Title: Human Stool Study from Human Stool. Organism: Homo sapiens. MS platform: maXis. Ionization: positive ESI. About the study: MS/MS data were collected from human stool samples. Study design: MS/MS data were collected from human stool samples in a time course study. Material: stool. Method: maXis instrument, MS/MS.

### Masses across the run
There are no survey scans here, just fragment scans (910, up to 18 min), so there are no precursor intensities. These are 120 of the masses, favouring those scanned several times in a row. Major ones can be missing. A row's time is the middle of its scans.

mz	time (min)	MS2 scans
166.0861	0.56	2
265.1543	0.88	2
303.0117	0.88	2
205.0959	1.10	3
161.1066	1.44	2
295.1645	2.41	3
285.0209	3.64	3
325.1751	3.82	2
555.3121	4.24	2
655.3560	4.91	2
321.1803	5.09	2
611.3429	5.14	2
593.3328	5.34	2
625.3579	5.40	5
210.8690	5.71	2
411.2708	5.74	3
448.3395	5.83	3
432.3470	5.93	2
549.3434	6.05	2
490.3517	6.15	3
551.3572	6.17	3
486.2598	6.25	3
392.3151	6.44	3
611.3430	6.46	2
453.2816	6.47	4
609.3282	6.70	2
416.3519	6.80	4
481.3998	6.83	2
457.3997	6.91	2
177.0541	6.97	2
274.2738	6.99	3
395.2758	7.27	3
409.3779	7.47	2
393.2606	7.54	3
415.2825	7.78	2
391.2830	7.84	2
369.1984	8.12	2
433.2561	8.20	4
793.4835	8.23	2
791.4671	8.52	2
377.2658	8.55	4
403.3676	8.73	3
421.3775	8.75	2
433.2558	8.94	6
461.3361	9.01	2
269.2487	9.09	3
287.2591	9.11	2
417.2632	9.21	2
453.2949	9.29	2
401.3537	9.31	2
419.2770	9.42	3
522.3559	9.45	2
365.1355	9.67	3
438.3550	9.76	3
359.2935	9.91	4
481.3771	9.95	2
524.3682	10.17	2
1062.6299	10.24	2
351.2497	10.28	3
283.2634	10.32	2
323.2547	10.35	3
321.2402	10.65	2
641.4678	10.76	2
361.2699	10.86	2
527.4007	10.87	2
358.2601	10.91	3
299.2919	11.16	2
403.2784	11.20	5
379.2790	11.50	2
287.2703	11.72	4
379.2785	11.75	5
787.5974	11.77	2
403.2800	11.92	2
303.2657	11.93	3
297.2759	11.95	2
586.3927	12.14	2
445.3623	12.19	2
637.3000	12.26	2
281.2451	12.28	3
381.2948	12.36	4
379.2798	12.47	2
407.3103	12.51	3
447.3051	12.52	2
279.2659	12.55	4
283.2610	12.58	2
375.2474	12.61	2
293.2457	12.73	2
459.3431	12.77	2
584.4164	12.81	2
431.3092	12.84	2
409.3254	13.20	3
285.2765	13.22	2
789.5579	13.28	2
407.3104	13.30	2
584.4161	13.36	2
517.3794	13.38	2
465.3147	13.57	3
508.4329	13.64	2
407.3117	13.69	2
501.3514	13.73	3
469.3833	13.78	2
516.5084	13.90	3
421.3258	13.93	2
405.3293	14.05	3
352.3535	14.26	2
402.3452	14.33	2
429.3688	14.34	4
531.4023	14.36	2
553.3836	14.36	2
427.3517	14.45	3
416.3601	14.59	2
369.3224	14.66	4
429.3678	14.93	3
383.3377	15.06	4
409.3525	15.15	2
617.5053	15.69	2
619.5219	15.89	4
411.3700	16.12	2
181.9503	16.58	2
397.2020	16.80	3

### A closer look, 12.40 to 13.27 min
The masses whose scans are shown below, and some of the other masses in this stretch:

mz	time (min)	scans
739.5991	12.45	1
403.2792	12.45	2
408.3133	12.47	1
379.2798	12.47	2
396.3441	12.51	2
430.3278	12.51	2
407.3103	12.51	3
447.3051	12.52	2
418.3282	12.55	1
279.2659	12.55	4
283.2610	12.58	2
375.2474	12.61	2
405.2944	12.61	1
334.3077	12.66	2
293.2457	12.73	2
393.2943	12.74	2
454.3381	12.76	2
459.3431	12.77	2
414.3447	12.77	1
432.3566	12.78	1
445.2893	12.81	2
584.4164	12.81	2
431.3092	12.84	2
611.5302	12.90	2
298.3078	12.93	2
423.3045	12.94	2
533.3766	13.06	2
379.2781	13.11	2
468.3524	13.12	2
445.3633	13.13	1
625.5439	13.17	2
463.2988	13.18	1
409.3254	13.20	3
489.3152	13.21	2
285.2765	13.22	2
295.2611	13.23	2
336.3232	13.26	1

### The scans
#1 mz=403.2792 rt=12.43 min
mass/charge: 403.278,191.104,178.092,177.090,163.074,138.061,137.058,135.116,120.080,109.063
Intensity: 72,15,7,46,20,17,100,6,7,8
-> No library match. Ranked ion formulas (unconfirmed): C20H39N2O6+ 0.23.

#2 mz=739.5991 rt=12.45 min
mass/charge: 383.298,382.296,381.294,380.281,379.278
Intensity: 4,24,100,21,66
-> Composition C42H84NaO8+; not identified further.

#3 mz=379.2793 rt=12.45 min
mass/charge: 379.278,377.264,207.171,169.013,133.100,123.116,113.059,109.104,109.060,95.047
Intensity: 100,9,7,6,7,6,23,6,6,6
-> Ion formula probably C23H39O4+. A better scan would help confirm this.

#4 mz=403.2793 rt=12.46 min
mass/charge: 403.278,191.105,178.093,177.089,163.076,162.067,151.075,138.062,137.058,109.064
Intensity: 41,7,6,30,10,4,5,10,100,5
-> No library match. Ranked ion formulas (unconfirmed): C20H39N2O6+ 0.21.

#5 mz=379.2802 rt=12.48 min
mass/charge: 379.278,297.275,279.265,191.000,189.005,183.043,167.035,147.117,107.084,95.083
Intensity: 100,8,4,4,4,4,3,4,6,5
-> Ion formula probably C23H39O4+. A better scan would help confirm this.

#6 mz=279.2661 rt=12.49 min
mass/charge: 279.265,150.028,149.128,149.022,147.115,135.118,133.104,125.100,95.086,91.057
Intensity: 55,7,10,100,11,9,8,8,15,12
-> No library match. No formula scored well. By mass alone: 135.118 C10H15+, 95.086 C7H11+.

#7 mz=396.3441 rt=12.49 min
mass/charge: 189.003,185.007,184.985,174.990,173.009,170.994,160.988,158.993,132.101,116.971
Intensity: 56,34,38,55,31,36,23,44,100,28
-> Ion formula probably C24H46NO3+. A better scan would help confirm this. Much of the strong signal is not assigned to this ion.

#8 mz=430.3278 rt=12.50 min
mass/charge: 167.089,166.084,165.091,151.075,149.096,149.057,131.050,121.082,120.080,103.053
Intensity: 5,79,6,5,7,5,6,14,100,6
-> C27H44NO3+; most likely C27H43NO3 as [M+H]+. No structure assigned.
Peak assignments:
- m/z 103.053 C8H7+
- m/z 120.080 C8H10N+
- m/z 131.050 C9H7O+
- m/z 149.057 C9H9O2+
- m/z 149.096 C10H13O+
- m/z 151.075 C9H11O2+
- m/z 165.091 C10H13O2+
- m/z 166.084 C9H12NO2+

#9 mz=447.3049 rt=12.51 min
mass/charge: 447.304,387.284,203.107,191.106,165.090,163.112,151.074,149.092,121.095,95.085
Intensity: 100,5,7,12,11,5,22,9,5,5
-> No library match. No formula scored well. Losses from the precursor: C2H4O2 to 387.284. By mass alone: 121.095 C4H13N2O2+.

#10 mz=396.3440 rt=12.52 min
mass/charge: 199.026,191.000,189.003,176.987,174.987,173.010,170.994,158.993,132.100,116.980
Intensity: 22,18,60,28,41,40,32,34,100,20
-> Ion formula probably C24H46NO3+. A better scan would help confirm this. Much of the strong signal is not assigned to this ion.

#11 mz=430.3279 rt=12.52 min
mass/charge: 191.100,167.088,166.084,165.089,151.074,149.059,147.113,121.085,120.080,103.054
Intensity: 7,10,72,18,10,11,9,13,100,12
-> A weak lead: FA 18:1 amide of phenylalanine, C27H43NO3, [M+H]+.
Peak assignments:
- m/z 103.054 C8H7+
- m/z 120.080 C8H10N+
- m/z 149.059 C9H9O2+
- m/z 151.074 C9H11O2+
- m/z 165.089 C10H13O2+
- m/z 166.084 C9H12NO2+

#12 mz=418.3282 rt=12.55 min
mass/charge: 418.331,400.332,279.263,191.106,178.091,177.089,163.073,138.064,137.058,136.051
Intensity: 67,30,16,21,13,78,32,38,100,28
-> Ion formula probably C26H44NO3+.
Peak assignments:
- m/z 137.058 C8H9O2+
- m/z 163.073 C10H11O2+
- m/z 177.089 C11H13O2+
- m/z 191.106 C12H15O2+
- m/z 418.331 C26H44NO3+ precursor

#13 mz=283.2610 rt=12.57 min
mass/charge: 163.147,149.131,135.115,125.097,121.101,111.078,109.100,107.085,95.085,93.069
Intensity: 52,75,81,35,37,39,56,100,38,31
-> Composition C18H35O2+; not identified further. A better scan would help confirm this.
Peak assignments:
- m/z 93.069 C7H9+
- m/z 95.085 C7H11+
- m/z 107.085 C8H11+
- m/z 109.100 C8H13+
- m/z 121.101 C9H13+
- m/z 125.097 C8H13O+
- m/z 135.115 C10H15+
- m/z 149.131 C11H17+
Ranked candidates for C18H34O2 [M+H]+:
- CC(CCCC(C)(C)O)C1CCC2C(O)CCCC12C: 0.06
- 2-methylpropyl tetradec-7-enoate, CCCCCCC=CCCCCCC(=O)OCC(C)C: 0.03
- not listed: 0.91

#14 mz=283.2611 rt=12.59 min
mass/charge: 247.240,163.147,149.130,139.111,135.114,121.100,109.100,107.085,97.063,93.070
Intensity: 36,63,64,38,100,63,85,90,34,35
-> C18H35O2+; most likely C18H34O2 as [M+H]+. No structure assigned.
Peak assignments:
- m/z 93.070 C7H9+
- m/z 97.063 C6H9O+
- m/z 107.085 C8H11+
- m/z 109.100 C8H13+
- m/z 121.100 C9H13+
- m/z 139.111 C9H15O+
- m/z 149.130 C11H17+
- m/z 247.240 C18H31+ loss of 2 H2O

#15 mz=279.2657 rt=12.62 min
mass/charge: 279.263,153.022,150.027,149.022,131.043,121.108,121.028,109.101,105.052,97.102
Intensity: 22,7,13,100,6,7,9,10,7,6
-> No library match. No formula scored well. By mass alone: 109.101 C8H13+.

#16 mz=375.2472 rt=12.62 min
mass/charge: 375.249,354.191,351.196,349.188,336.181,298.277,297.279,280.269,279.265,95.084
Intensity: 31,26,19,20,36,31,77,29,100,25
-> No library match. No formula scored well.

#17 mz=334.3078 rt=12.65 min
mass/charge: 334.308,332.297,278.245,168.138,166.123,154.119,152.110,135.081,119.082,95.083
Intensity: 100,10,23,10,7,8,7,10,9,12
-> Ion formula probably C22H40NO+. A better scan would help confirm this.
Peak assignments:
- m/z 135.081 C9H11O+
- m/z 166.123 C10H16NO+
- m/z 168.138 C10H18NO+
- m/z 278.245 C18H32NO+ loss of C4H8
- m/z 334.308 C22H40NO+ precursor

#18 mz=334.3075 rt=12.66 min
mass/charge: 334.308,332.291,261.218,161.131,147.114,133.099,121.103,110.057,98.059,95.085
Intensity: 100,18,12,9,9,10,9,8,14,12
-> Ion formula probably C22H40NO+. A better scan would help confirm this.

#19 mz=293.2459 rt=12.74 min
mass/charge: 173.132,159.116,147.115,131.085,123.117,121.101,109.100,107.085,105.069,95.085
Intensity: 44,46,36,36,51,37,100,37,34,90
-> A weak lead: FA 18:3 methyl ester, C19H32O2, [M+H]+.
Peak assignments:
- m/z 95.085 C7H11+
- m/z 105.069 C8H9+
- m/z 107.085 C8H11+
- m/z 109.100 C8H13+
- m/z 121.101 C9H13+
- m/z 123.117 C9H15+
- m/z 131.085 C10H11+
- m/z 147.115 C11H15+
- m/z 159.116 C12H15+

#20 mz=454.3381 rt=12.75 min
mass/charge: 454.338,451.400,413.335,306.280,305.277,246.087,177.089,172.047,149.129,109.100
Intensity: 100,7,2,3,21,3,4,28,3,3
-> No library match. No formula scored well.

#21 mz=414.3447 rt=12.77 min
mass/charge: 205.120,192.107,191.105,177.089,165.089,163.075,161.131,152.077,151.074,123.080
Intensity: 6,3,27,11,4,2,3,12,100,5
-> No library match. No formula scored well.

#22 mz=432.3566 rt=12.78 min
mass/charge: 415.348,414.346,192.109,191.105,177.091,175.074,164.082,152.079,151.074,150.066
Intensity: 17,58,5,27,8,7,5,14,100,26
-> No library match. Ranked ion formulas (unconfirmed): C26H46N3O2+ 0.87. The first would be C26H45N3O2 as [M+H]+. Under C26H46N3O2+: fragments: 414.346 C26H44N3O+, 191.105 C12H15O2+, 177.091 C11H13O2+, 175.074 C11H11O2+, 164.082 C8H10N3O+, 151.074 C9H11O2+, 150.066 C7H8N3O+. Losses from the precursor: H2O to 414.346.

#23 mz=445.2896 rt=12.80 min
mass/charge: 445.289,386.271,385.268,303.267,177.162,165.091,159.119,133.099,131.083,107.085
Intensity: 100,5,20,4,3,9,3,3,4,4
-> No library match. No formula scored well. Losses from the precursor: C2H4O2 to 385.268.

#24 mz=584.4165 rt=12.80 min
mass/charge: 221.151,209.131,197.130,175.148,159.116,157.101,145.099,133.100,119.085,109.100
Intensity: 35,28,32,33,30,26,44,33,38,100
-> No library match. Ranked ion formulas (unconfirmed): C32H58NO8+ 0.35.

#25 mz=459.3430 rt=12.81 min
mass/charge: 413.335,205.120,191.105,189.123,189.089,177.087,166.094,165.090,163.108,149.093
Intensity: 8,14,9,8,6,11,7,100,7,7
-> C29H47O4+; most likely C29H46O4 as [M+H]+. No structure assigned. Likely class: Prenol lipids.
Peak assignments:
- m/z 165.090 C10H13O2+
- m/z 189.089 C12H13O2+
- m/z 191.105 C12H15O2+
- m/z 205.120 C13H17O2+
- m/z 413.335 C28H45O2+ loss of CH2O2
Ranked candidates for C29H46O4 [M+H]+:
- CC(=CCCC(C)CCCC(C)CCCC1(C)CCc2c(C)c(O)c(C)c(C)c2O1)C(=O)O (in silico): 0.13
- Cc1c(C)c2c(c(C=O)c1O)CCC(C)(C(=O)CCC(C)CCCC(C)CCCC(C)C)O2: 0.10
- not listed: 0.77

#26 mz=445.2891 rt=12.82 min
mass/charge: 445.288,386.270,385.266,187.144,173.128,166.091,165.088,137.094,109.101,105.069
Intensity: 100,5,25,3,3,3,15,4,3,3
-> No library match. No formula scored well. Losses from the precursor: C2H4O2 to 385.266.

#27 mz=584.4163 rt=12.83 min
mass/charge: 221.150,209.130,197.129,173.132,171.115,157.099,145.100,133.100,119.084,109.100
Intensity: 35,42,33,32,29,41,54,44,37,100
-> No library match. Ranked ion formulas (unconfirmed): C32H58NO8+ 0.38.

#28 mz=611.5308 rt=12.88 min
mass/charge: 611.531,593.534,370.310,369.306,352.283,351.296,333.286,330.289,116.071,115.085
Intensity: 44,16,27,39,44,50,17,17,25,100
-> C36H71N2O5+; most likely C36H70N2O5 as [M+H]+. No structure assigned. Likely class: Carboxylic acids and derivatives.
Peak assignments:
- m/z 115.085 C5H11N2O+
- m/z 116.071 C5H10NO2+
- m/z 351.296 C21H39N2O2+
- m/z 352.283 C21H38NO3+
- m/z 369.306 C21H41N2O3+
- m/z 611.531 C36H71N2O5+ precursor
Ranked candidates for C36H70N2O5 [M+H]+:
- CCCCCCCCCCCCCC(=O)OC(CCCCCCCC)CCCCCCCC(=O)NC(CCCN)C(=O)O: 0.09
- NAOrn 15:0/16:0, CCCCCCCCCCCCCCC(=O)OC(CCCCCCCC)CCCCCCC(=O)NC(CCCN)C(=O)O: 0.07
- 5-amino-2-(9-decanoyloxyhenicosanoylamino)pentanoic acid, CCCCCCCCCCCCC(CCCCCCCC(=O)NC(CCCN)C(=O)O)OC(=O)CCCCCCCCC: 0.05
- 5-amino-2-(9-dodecanoyloxynonadecanoylamino)pentanoic acid, CCCCCCCCCCCC(=O)OC(CCCCCCCCCC)CCCCCCCC(=O)NC(CCCN)C(=O)O: 0.04
- 5-amino-2-(9-undecanoyloxyicosanoylamino)pentanoic acid, CCCCCCCCCCCC(CCCCCCCC(=O)NC(CCCN)C(=O)O)OC(=O)CCCCCCCCCC: 0.04
- not listed: 0.71

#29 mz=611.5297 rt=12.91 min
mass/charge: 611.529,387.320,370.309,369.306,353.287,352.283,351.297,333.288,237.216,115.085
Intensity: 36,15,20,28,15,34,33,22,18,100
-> Likely NAOrn 15:0/16:0, CCCCCCCCCCCCCCC(=O)OC(CCCCCCCC)CCCCCCC(=O)NC(CCCN)C(=O)O or a close isomer (C36H70N2O5, [M+H]+).
Peak assignments:
- m/z 115.085 C5H11N2O+
- m/z 333.288 C21H37N2O+
- m/z 351.297 C21H39N2O2+
- m/z 352.283 C21H38NO3+
- m/z 369.306 C21H41N2O3+
- m/z 387.320 C21H43N2O4+
- m/z 611.529 C36H71N2O5+ precursor
Ranked candidates for C36H70N2O5 [M+H]+:
- NAOrn 15:0/16:0, CCCCCCCCCCCCCCC(=O)OC(CCCCCCCC)CCCCCCC(=O)NC(CCCN)C(=O)O: 0.21
- 5-amino-2-(7-octadecanoyloxytridecanoylamino)pentanoic acid, CCCCCCCCCCCCCCCCCC(=O)OC(CCCCCC)CCCCCC(=O)NC(CCCN)C(=O)O: 0.08
- 5-amino-2-(9-decanoyloxyhenicosanoylamino)pentanoic acid, CCCCCCCCCCCCC(CCCCCCCC(=O)NC(CCCN)C(=O)O)OC(=O)CCCCCCCCC: 0.03
- not listed: 0.68

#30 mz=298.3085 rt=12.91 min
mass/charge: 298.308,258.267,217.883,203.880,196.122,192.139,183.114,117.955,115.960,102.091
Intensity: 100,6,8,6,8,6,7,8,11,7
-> Ion formula probably C19H40NO+. A better scan would help confirm this.

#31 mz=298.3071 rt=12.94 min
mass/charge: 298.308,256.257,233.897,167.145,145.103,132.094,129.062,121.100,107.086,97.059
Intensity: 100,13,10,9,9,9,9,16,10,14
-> Ion formula probably C19H40NO+. A better scan would help confirm this.

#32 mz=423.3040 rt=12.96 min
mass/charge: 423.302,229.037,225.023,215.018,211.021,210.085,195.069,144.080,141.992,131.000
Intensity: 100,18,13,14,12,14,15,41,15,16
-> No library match. No formula scored well.

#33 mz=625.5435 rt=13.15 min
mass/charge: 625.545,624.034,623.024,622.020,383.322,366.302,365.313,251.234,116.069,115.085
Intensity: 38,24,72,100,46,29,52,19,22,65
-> Composition C37H73N2O5+; not identified further.
Peak assignments:
- m/z 115.085 C5H11N2O+
- m/z 116.069 C5H10NO2+
- m/z 251.234 C17H31O+
- m/z 365.313 C22H41N2O2+
- m/z 366.302 C22H40NO3+
- m/z 383.322 C22H43N2O3+
- m/z 625.545 C37H73N2O5+ precursor

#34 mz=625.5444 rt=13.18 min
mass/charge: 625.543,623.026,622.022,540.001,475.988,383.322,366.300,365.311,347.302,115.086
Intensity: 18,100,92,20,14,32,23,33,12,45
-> Composition C37H73N2O5+; not identified further. Much of the strong signal is not assigned to this ion.

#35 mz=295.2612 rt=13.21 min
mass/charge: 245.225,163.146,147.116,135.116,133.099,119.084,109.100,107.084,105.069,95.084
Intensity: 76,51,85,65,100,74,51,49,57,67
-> Composition C19H35O2+; not identified further. Likely class: Fatty Acyls.
Peak assignments:
- m/z 95.084 C7H11+
- m/z 105.069 C8H9+
- m/z 107.084 C8H11+
- m/z 109.100 C8H13+
- m/z 119.084 C9H11+
- m/z 133.099 C10H13+
- m/z 135.116 C10H15+
- m/z 147.116 C11H15+
- m/z 163.146 C12H19+
- m/z 245.225 C18H29+

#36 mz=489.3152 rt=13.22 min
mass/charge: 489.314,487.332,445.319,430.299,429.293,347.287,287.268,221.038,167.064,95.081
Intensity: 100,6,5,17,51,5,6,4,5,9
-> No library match. Ranked ion formulas (unconfirmed): C24H45N2O8+ 0.08. Losses from the precursor: C2H4O2 to 429.293.

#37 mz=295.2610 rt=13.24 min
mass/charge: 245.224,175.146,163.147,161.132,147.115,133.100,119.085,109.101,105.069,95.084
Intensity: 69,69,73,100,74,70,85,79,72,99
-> Composition C19H35O2+; not identified further.
Peak assignments:
- m/z 95.084 C7H11+
- m/z 105.069 C8H9+
- m/z 109.101 C8H13+
- m/z 119.085 C9H11+
- m/z 133.100 C10H13+
- m/z 147.115 C11H15+
- m/z 161.132 C12H17+
- m/z 163.147 C12H19+
- m/z 245.224 C18H29+

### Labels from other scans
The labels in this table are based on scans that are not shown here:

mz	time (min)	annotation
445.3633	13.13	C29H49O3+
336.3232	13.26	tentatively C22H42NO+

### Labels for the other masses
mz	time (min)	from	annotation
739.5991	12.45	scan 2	C42H84NaO8+
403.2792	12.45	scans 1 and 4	unknown
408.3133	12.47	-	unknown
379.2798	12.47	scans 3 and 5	tentatively C23H39O4+
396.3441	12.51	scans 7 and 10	tentatively C24H46NO3+ (the spectrum may be mixed)
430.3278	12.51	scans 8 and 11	tentatively FA 18:1 amide of phenylalanine, C27H43NO3 [M+H]+
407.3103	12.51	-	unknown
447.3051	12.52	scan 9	unknown
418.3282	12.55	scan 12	tentatively C26H44NO3+
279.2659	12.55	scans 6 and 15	unknown
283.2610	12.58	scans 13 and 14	probably C18H34O2 [M+H]+
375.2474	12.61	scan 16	unknown
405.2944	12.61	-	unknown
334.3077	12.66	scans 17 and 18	tentatively C22H40NO+
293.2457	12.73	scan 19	tentatively FA 18:3 methyl ester, C19H32O2 [M+H]+
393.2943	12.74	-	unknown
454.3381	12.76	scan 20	unknown
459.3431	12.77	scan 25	probably C29H46O4 [M+H]+
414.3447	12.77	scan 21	unknown
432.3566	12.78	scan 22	unknown
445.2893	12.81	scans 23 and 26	unknown
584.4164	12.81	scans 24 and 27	unknown
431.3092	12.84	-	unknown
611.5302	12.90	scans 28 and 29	likely NAOrn 15:0/16:0 or an isomer, C36H70N2O5 [M+H]+
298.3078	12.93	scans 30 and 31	tentatively C19H40NO+
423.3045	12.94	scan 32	unknown
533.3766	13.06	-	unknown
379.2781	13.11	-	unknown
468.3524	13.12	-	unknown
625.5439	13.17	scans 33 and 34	C37H73N2O5+
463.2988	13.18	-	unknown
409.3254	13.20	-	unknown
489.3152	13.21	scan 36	unknown
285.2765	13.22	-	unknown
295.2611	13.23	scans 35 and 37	C19H35O2+